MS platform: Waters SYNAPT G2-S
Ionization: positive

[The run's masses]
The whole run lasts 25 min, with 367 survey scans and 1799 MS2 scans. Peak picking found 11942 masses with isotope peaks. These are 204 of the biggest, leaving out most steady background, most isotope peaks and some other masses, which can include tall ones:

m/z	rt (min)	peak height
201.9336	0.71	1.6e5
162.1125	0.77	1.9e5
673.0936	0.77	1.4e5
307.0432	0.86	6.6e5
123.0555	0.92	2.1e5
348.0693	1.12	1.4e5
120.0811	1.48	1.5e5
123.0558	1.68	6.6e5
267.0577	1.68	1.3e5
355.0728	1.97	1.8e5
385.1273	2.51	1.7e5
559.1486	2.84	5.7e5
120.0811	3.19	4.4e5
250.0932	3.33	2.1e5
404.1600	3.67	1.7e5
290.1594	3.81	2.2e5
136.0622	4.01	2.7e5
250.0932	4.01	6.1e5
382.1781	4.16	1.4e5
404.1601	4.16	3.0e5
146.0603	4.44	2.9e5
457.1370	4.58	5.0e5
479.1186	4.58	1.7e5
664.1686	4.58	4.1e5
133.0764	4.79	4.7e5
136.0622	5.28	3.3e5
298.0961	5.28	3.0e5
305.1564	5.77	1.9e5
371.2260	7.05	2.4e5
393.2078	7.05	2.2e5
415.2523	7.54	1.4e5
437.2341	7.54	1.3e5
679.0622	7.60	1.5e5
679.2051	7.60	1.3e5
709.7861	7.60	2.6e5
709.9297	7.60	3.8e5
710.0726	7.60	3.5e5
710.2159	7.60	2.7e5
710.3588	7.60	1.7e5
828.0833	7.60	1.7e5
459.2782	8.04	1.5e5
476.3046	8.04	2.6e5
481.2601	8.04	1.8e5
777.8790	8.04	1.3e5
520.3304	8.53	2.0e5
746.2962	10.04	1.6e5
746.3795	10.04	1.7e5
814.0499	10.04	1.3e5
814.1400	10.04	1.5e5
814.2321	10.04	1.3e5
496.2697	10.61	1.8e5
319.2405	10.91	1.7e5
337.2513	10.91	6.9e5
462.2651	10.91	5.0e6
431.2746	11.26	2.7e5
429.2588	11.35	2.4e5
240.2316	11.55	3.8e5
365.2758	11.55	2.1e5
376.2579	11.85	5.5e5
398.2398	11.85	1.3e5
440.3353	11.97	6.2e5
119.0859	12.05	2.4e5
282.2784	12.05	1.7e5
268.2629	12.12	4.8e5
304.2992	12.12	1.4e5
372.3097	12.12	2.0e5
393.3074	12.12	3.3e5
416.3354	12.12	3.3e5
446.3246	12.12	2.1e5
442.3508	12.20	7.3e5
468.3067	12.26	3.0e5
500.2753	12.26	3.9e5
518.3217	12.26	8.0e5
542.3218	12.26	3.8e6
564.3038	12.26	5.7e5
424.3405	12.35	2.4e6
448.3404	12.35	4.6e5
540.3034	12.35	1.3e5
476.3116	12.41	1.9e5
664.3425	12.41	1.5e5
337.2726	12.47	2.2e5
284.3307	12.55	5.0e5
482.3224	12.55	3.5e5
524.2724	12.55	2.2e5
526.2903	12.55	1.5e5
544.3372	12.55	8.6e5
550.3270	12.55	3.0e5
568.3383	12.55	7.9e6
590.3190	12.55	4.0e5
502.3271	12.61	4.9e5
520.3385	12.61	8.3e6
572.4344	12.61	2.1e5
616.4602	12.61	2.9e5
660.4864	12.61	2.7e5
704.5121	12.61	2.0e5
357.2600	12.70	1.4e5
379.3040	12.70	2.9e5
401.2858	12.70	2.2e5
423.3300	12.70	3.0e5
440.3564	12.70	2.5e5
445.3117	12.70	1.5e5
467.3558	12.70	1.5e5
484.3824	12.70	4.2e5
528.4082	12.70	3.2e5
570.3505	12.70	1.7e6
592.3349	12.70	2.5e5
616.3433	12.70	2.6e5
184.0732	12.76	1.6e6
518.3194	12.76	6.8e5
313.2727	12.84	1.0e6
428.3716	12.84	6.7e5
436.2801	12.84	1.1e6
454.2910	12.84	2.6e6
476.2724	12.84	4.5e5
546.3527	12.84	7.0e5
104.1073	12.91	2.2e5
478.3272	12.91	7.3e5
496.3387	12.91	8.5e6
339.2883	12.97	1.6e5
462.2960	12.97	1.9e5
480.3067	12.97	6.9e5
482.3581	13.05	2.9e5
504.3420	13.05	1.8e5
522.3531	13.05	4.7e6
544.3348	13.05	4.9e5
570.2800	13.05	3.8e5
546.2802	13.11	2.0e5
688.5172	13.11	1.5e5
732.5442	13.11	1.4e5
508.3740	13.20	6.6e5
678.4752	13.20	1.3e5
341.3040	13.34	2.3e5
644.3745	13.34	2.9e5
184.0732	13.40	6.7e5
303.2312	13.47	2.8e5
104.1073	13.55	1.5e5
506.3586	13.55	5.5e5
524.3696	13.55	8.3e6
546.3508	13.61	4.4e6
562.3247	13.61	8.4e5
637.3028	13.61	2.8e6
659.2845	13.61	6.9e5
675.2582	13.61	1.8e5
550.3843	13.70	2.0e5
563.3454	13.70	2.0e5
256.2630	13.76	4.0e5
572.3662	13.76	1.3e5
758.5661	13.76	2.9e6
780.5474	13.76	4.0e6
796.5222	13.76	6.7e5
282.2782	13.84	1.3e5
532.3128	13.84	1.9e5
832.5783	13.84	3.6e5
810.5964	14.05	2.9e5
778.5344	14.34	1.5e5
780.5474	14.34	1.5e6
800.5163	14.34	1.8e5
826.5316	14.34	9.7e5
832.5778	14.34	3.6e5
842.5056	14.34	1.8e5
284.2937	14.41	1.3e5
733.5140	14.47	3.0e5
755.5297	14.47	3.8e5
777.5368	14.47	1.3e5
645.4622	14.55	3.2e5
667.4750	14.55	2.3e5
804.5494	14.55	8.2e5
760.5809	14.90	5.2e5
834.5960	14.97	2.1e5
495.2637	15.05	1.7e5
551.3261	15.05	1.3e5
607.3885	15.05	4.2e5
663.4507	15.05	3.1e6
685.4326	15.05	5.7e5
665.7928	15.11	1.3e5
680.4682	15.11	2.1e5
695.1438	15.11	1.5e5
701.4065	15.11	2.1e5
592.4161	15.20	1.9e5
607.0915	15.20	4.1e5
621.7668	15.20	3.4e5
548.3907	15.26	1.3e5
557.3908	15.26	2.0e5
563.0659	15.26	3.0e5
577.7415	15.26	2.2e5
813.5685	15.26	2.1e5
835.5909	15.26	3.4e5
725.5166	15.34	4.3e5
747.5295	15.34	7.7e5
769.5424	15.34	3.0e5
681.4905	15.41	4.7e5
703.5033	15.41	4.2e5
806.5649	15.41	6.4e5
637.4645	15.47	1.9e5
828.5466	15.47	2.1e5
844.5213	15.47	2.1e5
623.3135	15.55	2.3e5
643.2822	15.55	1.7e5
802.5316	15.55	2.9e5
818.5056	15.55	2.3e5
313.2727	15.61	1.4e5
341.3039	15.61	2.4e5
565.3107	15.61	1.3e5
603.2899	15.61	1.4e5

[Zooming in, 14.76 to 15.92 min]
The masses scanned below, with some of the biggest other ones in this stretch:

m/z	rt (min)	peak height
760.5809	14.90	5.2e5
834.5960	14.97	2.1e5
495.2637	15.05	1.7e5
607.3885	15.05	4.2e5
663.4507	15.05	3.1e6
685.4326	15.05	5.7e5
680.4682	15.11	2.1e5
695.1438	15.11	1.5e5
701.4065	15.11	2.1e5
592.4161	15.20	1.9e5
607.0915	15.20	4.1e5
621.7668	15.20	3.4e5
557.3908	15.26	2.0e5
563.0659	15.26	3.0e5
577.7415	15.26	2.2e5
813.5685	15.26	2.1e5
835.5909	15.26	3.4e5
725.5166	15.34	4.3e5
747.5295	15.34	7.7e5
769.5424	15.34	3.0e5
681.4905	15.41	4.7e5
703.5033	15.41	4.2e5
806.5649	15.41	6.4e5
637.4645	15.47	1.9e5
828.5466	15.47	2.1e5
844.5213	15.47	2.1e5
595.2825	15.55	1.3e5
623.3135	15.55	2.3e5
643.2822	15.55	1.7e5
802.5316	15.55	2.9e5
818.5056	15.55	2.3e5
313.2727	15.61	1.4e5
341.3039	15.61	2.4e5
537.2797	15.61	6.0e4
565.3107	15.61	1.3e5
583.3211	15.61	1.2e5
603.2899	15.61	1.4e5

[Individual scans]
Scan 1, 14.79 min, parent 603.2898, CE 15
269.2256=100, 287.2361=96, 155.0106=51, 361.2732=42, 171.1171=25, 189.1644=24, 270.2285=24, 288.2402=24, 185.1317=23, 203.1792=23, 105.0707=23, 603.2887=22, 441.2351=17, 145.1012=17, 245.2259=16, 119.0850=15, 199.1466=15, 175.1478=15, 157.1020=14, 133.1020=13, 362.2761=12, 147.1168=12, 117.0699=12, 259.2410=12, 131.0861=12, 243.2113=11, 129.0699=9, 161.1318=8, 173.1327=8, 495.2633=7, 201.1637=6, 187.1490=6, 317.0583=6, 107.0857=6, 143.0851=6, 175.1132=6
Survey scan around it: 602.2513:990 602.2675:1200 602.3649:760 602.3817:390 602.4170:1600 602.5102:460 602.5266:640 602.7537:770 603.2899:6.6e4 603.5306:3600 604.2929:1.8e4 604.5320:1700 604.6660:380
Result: Best ion formula, uncertain: C29H48O11P+.
Peak assignments: m/z 105.0707 C8H9+ | m/z 107.0857 C8H11+ | m/z 117.0699 C9H9+ | m/z 119.0850 C9H11+ | m/z 129.0699 C10H9+ | m/z 131.0861 C10H11+ | m/z 133.1020 C10H13+ | m/z 143.0851 C11H11+ | m/z 145.1012 C11H13+ | m/z 147.1168 C11H15+ | m/z 155.0106 C3H8O5P+ | m/z 157.1020 C12H13+ | m/z 161.1318 C12H17+ | m/z 171.1171 C13H15+ | m/z 173.1327 C13H17+ | m/z 175.1132 C12H15O+ | m/z 175.1478 C13H19+ | m/z 185.1317 C14H17+ | m/z 187.1490 C14H19+ | m/z 189.1644 C14H21+ | m/z 201.1637 C15H21+ | m/z 203.1792 C15H23+ | m/z 243.2113 C18H27+ | m/z 245.2259 C18H29+ | m/z 259.2410 C19H31+ | m/z 269.2256 C20H29+ | m/z 287.2361 C20H31O+ | m/z 361.2732 C23H37O3+ | m/z 603.2887 C29H48O11P+ (precursor)

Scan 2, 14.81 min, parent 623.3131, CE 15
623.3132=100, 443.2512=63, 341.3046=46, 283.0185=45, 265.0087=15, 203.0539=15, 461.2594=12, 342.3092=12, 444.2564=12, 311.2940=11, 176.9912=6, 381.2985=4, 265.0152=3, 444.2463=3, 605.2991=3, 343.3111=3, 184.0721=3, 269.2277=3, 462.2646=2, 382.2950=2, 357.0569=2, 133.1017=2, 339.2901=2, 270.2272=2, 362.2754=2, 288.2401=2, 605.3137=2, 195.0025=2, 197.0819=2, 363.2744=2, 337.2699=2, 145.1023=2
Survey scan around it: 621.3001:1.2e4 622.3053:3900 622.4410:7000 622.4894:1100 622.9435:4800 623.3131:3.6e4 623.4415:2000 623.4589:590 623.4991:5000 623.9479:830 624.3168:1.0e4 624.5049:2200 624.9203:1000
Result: Composition C27H53NaO12P+; not identified further. Likely class: Glycerophospholipids.
Peak assignments: m/z 203.0539 C6H12NaO6+ | m/z 265.0087 C6H11NaO8P+ | m/z 269.2277 C20H29+ | m/z 283.0185 C6H13NaO9P+ | m/z 311.2940 C20H39O2+ | m/z 341.3046 C21H41O3+ | m/z 623.3132 C27H53NaO12P+ (precursor)

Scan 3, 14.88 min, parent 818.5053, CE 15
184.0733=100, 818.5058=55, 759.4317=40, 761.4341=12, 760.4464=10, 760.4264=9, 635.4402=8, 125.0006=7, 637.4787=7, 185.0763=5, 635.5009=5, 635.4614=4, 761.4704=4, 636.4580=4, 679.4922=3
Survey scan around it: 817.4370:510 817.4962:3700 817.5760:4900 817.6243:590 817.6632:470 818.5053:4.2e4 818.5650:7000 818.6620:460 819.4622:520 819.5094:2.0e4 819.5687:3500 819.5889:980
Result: Likely the lipid PC 36:5 (C44H78NO8P, [M+K]+). This ion alone may not settle the call.

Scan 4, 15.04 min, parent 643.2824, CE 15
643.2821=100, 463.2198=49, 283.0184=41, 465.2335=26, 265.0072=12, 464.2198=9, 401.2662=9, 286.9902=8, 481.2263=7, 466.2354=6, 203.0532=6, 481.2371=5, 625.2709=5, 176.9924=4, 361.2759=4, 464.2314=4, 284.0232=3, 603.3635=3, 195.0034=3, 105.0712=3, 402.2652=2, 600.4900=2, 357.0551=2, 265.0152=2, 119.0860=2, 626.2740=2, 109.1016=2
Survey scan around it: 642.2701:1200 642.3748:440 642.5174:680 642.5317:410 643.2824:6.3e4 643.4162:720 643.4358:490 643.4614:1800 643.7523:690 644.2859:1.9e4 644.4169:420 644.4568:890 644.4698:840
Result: Composition C29H49NaO12P+; not identified further.

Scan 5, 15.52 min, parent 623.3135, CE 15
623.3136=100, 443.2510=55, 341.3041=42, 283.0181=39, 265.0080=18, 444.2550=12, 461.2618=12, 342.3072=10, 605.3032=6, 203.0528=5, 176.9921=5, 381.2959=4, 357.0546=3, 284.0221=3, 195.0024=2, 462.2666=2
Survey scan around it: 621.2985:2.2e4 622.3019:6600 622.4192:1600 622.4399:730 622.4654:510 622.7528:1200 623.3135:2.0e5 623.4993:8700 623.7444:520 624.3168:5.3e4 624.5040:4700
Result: Composition C27H53NaO12P+; not identified further. Likely class: Glycerophospholipids.
Peak assignments: m/z 176.9921 C3H7NaO5P+ | m/z 195.0024 C3H9NaO6P+ | m/z 203.0528 C6H12NaO6+ | m/z 265.0080 C6H11NaO8P+ | m/z 341.3041 C21H41O3+ | m/z 357.0546 C9H19NaO11P+ | m/z 381.2959 C21H42NaO4+ | m/z 623.3136 C27H53NaO12P+ (precursor)

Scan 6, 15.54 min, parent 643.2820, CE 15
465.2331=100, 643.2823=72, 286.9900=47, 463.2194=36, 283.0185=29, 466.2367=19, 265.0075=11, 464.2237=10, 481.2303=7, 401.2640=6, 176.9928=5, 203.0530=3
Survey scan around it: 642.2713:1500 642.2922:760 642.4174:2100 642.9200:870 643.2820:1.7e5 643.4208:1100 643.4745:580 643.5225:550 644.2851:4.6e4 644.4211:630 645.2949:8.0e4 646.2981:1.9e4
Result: Composition C29H49NaO12P+; not identified further.

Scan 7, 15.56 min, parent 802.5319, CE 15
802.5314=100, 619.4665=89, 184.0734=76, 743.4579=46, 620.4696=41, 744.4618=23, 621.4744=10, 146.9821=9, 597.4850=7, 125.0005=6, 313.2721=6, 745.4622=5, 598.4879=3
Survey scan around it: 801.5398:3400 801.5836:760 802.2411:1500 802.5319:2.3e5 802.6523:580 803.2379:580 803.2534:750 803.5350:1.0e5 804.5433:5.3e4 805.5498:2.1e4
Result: This mass peaks at the same time as that of scan 3, and together they fit one molecule, C44H78NO8P, as [M+K]+ there and [M+Na]+ here. That would make the ion C44H78NNaO8P+.
Peak assignments: m/z 146.9821 C2H5NaO4P+ | m/z 802.5314 C44H78NNaO8P+ (precursor)

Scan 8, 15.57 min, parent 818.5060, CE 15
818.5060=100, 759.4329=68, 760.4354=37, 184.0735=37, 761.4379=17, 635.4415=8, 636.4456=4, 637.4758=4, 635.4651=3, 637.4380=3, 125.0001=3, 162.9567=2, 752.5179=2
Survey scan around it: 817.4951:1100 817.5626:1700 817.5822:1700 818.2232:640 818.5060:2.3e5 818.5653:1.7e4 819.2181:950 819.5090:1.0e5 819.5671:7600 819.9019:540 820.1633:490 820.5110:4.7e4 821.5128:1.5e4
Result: Likely the lipid PC 36:5 (C44H78NO8P, [M+K]+). This ion alone may not settle the call.
Peak assignments: m/z 759.4329 C41H69KO8P+ (loss of C3H9N) | m/z 760.4354 C40H68KNO8P+ (loss of C4H10) | m/z 818.5060 C44H78KNO8P+ (precursor)

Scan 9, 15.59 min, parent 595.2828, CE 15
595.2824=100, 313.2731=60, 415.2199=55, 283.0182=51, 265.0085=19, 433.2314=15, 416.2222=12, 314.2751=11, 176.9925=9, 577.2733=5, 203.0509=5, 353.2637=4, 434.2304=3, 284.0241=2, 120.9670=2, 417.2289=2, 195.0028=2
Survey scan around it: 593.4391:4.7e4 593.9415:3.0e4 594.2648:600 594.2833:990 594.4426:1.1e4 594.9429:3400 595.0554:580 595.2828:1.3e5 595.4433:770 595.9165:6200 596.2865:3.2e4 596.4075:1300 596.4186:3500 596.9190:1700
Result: Likely the lipid LPI 16:0 (C25H49O12P, [M+Na]+).
Peak assignments: m/z 176.9925 C3H7NaO5P+ | m/z 265.0085 C6H11NaO8P+ | m/z 313.2731 C19H37O3+ | m/z 577.2733 C25H47NaO11P+ (loss of H2O) | m/z 595.2824 C25H49NaO12P+ (precursor)

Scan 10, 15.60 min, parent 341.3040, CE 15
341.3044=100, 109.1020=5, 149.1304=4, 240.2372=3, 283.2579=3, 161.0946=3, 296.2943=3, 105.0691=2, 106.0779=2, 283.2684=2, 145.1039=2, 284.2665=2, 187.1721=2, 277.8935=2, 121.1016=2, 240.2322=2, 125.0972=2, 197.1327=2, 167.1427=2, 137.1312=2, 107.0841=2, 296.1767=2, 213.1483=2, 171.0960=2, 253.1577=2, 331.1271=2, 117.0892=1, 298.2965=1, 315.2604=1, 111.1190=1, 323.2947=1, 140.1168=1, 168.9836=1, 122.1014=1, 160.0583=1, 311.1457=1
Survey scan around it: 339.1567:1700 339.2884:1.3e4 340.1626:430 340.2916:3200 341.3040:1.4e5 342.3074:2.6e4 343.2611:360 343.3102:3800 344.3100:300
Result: Elutes with scan 5, which has this ion among its fragments, so it may be a piece broken off in the ion source. Going by this scan only: Best ion formula, uncertain: C21H41O3+.

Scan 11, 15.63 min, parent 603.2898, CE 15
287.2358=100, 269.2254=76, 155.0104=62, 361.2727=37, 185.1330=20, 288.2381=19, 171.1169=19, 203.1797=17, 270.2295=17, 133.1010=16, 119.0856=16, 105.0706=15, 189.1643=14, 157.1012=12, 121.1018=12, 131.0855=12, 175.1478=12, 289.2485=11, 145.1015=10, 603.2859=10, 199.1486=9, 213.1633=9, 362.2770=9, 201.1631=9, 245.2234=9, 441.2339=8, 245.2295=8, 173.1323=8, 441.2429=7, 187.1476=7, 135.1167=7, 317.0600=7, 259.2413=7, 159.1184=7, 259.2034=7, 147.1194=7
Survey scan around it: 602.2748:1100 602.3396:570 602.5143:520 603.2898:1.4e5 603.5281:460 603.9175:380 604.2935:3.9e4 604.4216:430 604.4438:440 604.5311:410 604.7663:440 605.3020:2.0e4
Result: Best ion formula, uncertain: C29H48O11P+.
Peak assignments: m/z 105.0706 C8H9+ | m/z 119.0856 C9H11+ | m/z 121.1018 C9H13+ | m/z 131.0855 C10H11+ | m/z 133.1010 C10H13+ | m/z 135.1167 C10H15+ | m/z 145.1015 C11H13+ | m/z 155.0104 C3H8O5P+ | m/z 157.1012 C12H13+ | m/z 159.1184 C12H15+ | m/z 171.1169 C13H15+ | m/z 173.1323 C13H17+ | m/z 175.1478 C13H19+ | m/z 185.1330 C14H17+ | m/z 187.1476 C14H19+ | m/z 189.1643 C14H21+ | m/z 199.1486 C15H19+ | m/z 201.1631 C15H21+ | m/z 203.1797 C15H23+ | m/z 213.1633 C16H21+ | m/z 259.2413 C19H31+ | m/z 269.2254 C20H29+ | m/z 287.2358 C20H31O+ | m/z 361.2727 C23H37O3+ | m/z 441.2429 C23H38O6P+ (loss of C6H10O5)

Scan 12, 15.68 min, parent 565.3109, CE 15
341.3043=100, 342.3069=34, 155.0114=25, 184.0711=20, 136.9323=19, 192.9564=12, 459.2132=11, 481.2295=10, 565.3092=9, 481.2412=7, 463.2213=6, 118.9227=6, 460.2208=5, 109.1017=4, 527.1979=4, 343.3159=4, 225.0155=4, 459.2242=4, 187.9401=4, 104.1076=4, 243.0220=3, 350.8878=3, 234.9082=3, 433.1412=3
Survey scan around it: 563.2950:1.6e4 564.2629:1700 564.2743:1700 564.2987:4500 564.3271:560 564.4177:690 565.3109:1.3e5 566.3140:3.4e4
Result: Likely the lipid LPI 18:0 (C27H53O12P, [M+H-2H2O]+). This ion alone may not settle the call.
Peak assignments: m/z 109.1017 C8H13+ | m/z 155.0114 C3H8O5P+ | m/z 225.0155 C6H10O7P+ | m/z 341.3043 C21H41O3+ | m/z 565.3092 C27H50O10P+ (precursor)

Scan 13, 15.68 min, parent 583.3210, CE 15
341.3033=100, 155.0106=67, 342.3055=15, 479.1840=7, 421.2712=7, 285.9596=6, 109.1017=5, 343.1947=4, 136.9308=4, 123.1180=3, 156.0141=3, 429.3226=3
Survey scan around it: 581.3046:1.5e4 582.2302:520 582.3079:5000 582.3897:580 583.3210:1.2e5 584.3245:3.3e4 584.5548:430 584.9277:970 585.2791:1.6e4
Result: Elutes with scan 12, and together they fit one molecule, C27H53O12P, as [M+H-2H2O]+ there and [M+H-H2O]+ here. So this ion is probably C27H52O11P+.

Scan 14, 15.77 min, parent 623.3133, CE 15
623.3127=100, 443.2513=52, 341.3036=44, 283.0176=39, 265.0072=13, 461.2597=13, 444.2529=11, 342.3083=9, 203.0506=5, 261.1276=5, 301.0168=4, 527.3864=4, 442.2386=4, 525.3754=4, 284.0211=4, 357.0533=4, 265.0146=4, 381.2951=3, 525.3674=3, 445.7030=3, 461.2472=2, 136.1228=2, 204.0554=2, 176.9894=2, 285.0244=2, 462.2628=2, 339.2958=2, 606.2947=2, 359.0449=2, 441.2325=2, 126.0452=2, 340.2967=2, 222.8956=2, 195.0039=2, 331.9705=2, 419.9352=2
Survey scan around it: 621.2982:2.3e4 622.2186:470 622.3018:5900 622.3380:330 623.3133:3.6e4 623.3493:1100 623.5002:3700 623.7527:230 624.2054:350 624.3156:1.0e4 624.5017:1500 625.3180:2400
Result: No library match. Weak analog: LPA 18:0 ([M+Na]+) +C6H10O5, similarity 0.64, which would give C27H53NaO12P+. No formula scored well. Mass differences fit C6H12O6 to 443.2513.

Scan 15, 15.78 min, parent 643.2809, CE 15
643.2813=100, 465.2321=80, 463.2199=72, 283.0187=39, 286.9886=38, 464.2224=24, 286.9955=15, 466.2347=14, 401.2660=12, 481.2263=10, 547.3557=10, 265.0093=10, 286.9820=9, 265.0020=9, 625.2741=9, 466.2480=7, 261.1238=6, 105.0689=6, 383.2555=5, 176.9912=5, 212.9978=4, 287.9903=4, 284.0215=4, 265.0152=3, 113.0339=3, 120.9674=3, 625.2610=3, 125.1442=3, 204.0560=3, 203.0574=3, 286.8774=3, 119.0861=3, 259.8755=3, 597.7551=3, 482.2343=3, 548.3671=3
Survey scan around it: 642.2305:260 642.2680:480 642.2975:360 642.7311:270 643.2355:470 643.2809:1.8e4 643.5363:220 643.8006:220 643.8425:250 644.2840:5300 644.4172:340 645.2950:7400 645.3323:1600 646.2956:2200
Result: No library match. Ranked ion formulas (unconfirmed): C31H44N2NaO11+ 0.27. Mass differences fit H2O to 625.2741, C6H12O6 to 463.2199.

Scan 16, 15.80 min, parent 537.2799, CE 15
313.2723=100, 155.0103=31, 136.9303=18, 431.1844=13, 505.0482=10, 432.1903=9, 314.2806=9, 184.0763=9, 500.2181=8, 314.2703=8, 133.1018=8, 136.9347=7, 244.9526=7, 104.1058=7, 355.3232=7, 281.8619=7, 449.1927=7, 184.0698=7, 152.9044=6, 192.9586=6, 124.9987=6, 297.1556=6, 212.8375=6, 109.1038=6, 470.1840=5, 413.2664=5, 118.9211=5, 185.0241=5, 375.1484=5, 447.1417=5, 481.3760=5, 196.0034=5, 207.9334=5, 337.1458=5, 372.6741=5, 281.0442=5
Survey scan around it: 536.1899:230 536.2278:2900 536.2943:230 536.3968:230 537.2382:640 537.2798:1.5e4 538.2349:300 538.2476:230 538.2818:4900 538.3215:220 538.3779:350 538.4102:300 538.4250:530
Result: Likely the lipid LPI 16:0 (C25H49O12P, [M+H-2H2O]+).
Peak assignments: m/z 133.1018 C10H13+ | m/z 155.0103 C3H8O5P+ | m/z 313.2723 C19H37O3+ | m/z 355.3232 C22H43O3+ (loss of C3H3O7P) | m/z 413.2664 C19H42O7P+ (loss of C6H4O3) | m/z 449.1927 C20H34O9P+ (loss of C5H12O)

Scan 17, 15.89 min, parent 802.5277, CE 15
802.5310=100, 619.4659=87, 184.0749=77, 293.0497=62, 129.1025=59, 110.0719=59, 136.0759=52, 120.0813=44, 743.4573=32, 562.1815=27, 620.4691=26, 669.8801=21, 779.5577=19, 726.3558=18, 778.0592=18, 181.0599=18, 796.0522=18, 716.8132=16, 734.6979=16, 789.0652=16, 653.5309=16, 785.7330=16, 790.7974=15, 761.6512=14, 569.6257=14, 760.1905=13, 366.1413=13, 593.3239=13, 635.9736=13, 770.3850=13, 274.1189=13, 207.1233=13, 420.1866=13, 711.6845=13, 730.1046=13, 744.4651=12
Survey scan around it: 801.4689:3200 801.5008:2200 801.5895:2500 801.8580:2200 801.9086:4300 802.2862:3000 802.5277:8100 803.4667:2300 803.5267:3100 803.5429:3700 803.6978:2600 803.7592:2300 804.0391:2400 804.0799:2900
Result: This mass peaks at the same time as that of scan 3, and the two masses fit one molecule, C44H78NO8P, as [M+K]+ there and [M+Na]+ here. Without that clue: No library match. No formula scored well. Mass differences fit C3H9N to 743.4573. Small ions: 120.0813 C8H10N+. The spectrum may be mixed.

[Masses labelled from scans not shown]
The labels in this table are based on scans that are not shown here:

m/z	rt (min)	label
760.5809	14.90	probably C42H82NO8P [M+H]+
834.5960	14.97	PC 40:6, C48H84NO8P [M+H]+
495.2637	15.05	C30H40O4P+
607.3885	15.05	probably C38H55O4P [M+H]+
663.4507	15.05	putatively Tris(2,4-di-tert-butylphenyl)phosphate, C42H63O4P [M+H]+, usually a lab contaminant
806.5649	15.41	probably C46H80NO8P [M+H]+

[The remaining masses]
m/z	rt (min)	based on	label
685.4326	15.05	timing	probably [M+Na]+ of the molecule that gives 663.4507 (putatively Tris(2,4-di-tert-butylphenyl)phosphate), usually a lab contaminant
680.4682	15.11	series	probably an ethoxylated polymer, in a series 44.026 Da apart in neutral mass
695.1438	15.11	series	probably an ethoxylated polymer, in a series 44.026 Da apart in neutral mass
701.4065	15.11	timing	probably [M+K]+ of the molecule that gives 663.4507 (putatively Tris(2,4-di-tert-butylphenyl)phosphate), usually a lab contaminant
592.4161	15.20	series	probably an ethoxylated polymer, in a series 44.026 Da apart in neutral mass
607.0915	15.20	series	probably an ethoxylated polymer, in a series 44.026 Da apart in neutral mass
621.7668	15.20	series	probably an ethoxylated polymer, in a series 44.026 Da apart in neutral mass
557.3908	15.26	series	probably an ethoxylated polymer, in a series 44.026 Da apart in neutral mass
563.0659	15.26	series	probably an ethoxylated polymer, in a series 44.026 Da apart in neutral mass
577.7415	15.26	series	probably an ethoxylated polymer, in a series 44.026 Da apart in neutral mass
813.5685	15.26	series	probably an ethoxylated polymer, in a series 44.026 Da apart in neutral mass
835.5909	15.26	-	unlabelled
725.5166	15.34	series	probably an ethoxylated polymer, in a series 44.026 Da apart in neutral mass
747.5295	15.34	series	probably an ethoxylated polymer, in a series 44.026 Da apart in neutral mass
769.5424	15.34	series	probably an ethoxylated polymer, in a series 44.026 Da apart in neutral mass
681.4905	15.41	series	probably an ethoxylated polymer, in a series 44.026 Da apart in neutral mass
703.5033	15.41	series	probably an ethoxylated polymer, in a series 44.026 Da apart in neutral mass
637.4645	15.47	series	probably an ethoxylated polymer, in a series 44.026 Da apart in neutral mass
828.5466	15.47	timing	probably [M+Na]+ of the molecule that gives 806.5649 (C46H80NO8P)
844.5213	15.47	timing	probably [M+K]+ of the molecule that gives 806.5649 (C46H80NO8P)
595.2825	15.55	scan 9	likely LPI 16:0, C25H49O12P [M+Na]+
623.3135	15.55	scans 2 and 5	C27H53NaO12P+
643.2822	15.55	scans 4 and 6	probably C29H49NaO12P+
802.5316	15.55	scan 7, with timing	probably [M+Na]+ of the molecule that gives 818.5056 (likely PC 36:5)
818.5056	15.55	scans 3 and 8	likely PC 36:5, C44H78NO8P [M+K]+
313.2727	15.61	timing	probably an in-source fragment of the molecule that gives 595.2825 (likely LPI 16:0)
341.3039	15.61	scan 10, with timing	C21H41O3+, probably an in-source fragment of the molecule that gives 565.3107 (likely LPI 18:0)
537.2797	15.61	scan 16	likely LPI 16:0, C25H49O12P [M+H-2H2O]+
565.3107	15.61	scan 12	likely LPI 18:0, C27H53O12P [M+H-2H2O]+
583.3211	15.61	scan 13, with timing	probably [M+H-H2O]+ of the molecule that gives 565.3107 (likely LPI 18:0)
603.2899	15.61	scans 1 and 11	tentatively C29H48O11P+

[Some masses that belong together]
- At 15.05 min, 3 masses probably come from one molecule, putatively Tris(2,4-di-tert-butylphenyl)phosphate (C42H63O4P), usually a lab contaminant: 663.4507 [M+H]+, 685.4326 [M+Na]+ and 701.4065 [M+K]+.
- At 15.41 min, 3 masses probably come from one molecule, C46H80NO8P: 806.5649 [M+H]+, 828.5466 [M+Na]+ and 844.5213 [M+K]+.
- At 15.55 min, 2 masses probably come from one molecule, likely PC 36:5 (C44H78NO8P): 818.5056 [M+K]+ and 802.5316 [M+Na]+.
- At 15.55 min, 2 masses probably come from one molecule, likely LPI 16:0 (C25H49O12P): 595.2825 [M+Na]+ and 313.2727 fragment.
- At 15.61 min, 3 masses probably come from one molecule, likely LPI 18:0 (C27H53O12P): 565.3107 [M+H-2H2O]+, 583.3211 [M+H-H2O]+ and 341.3039 fragment.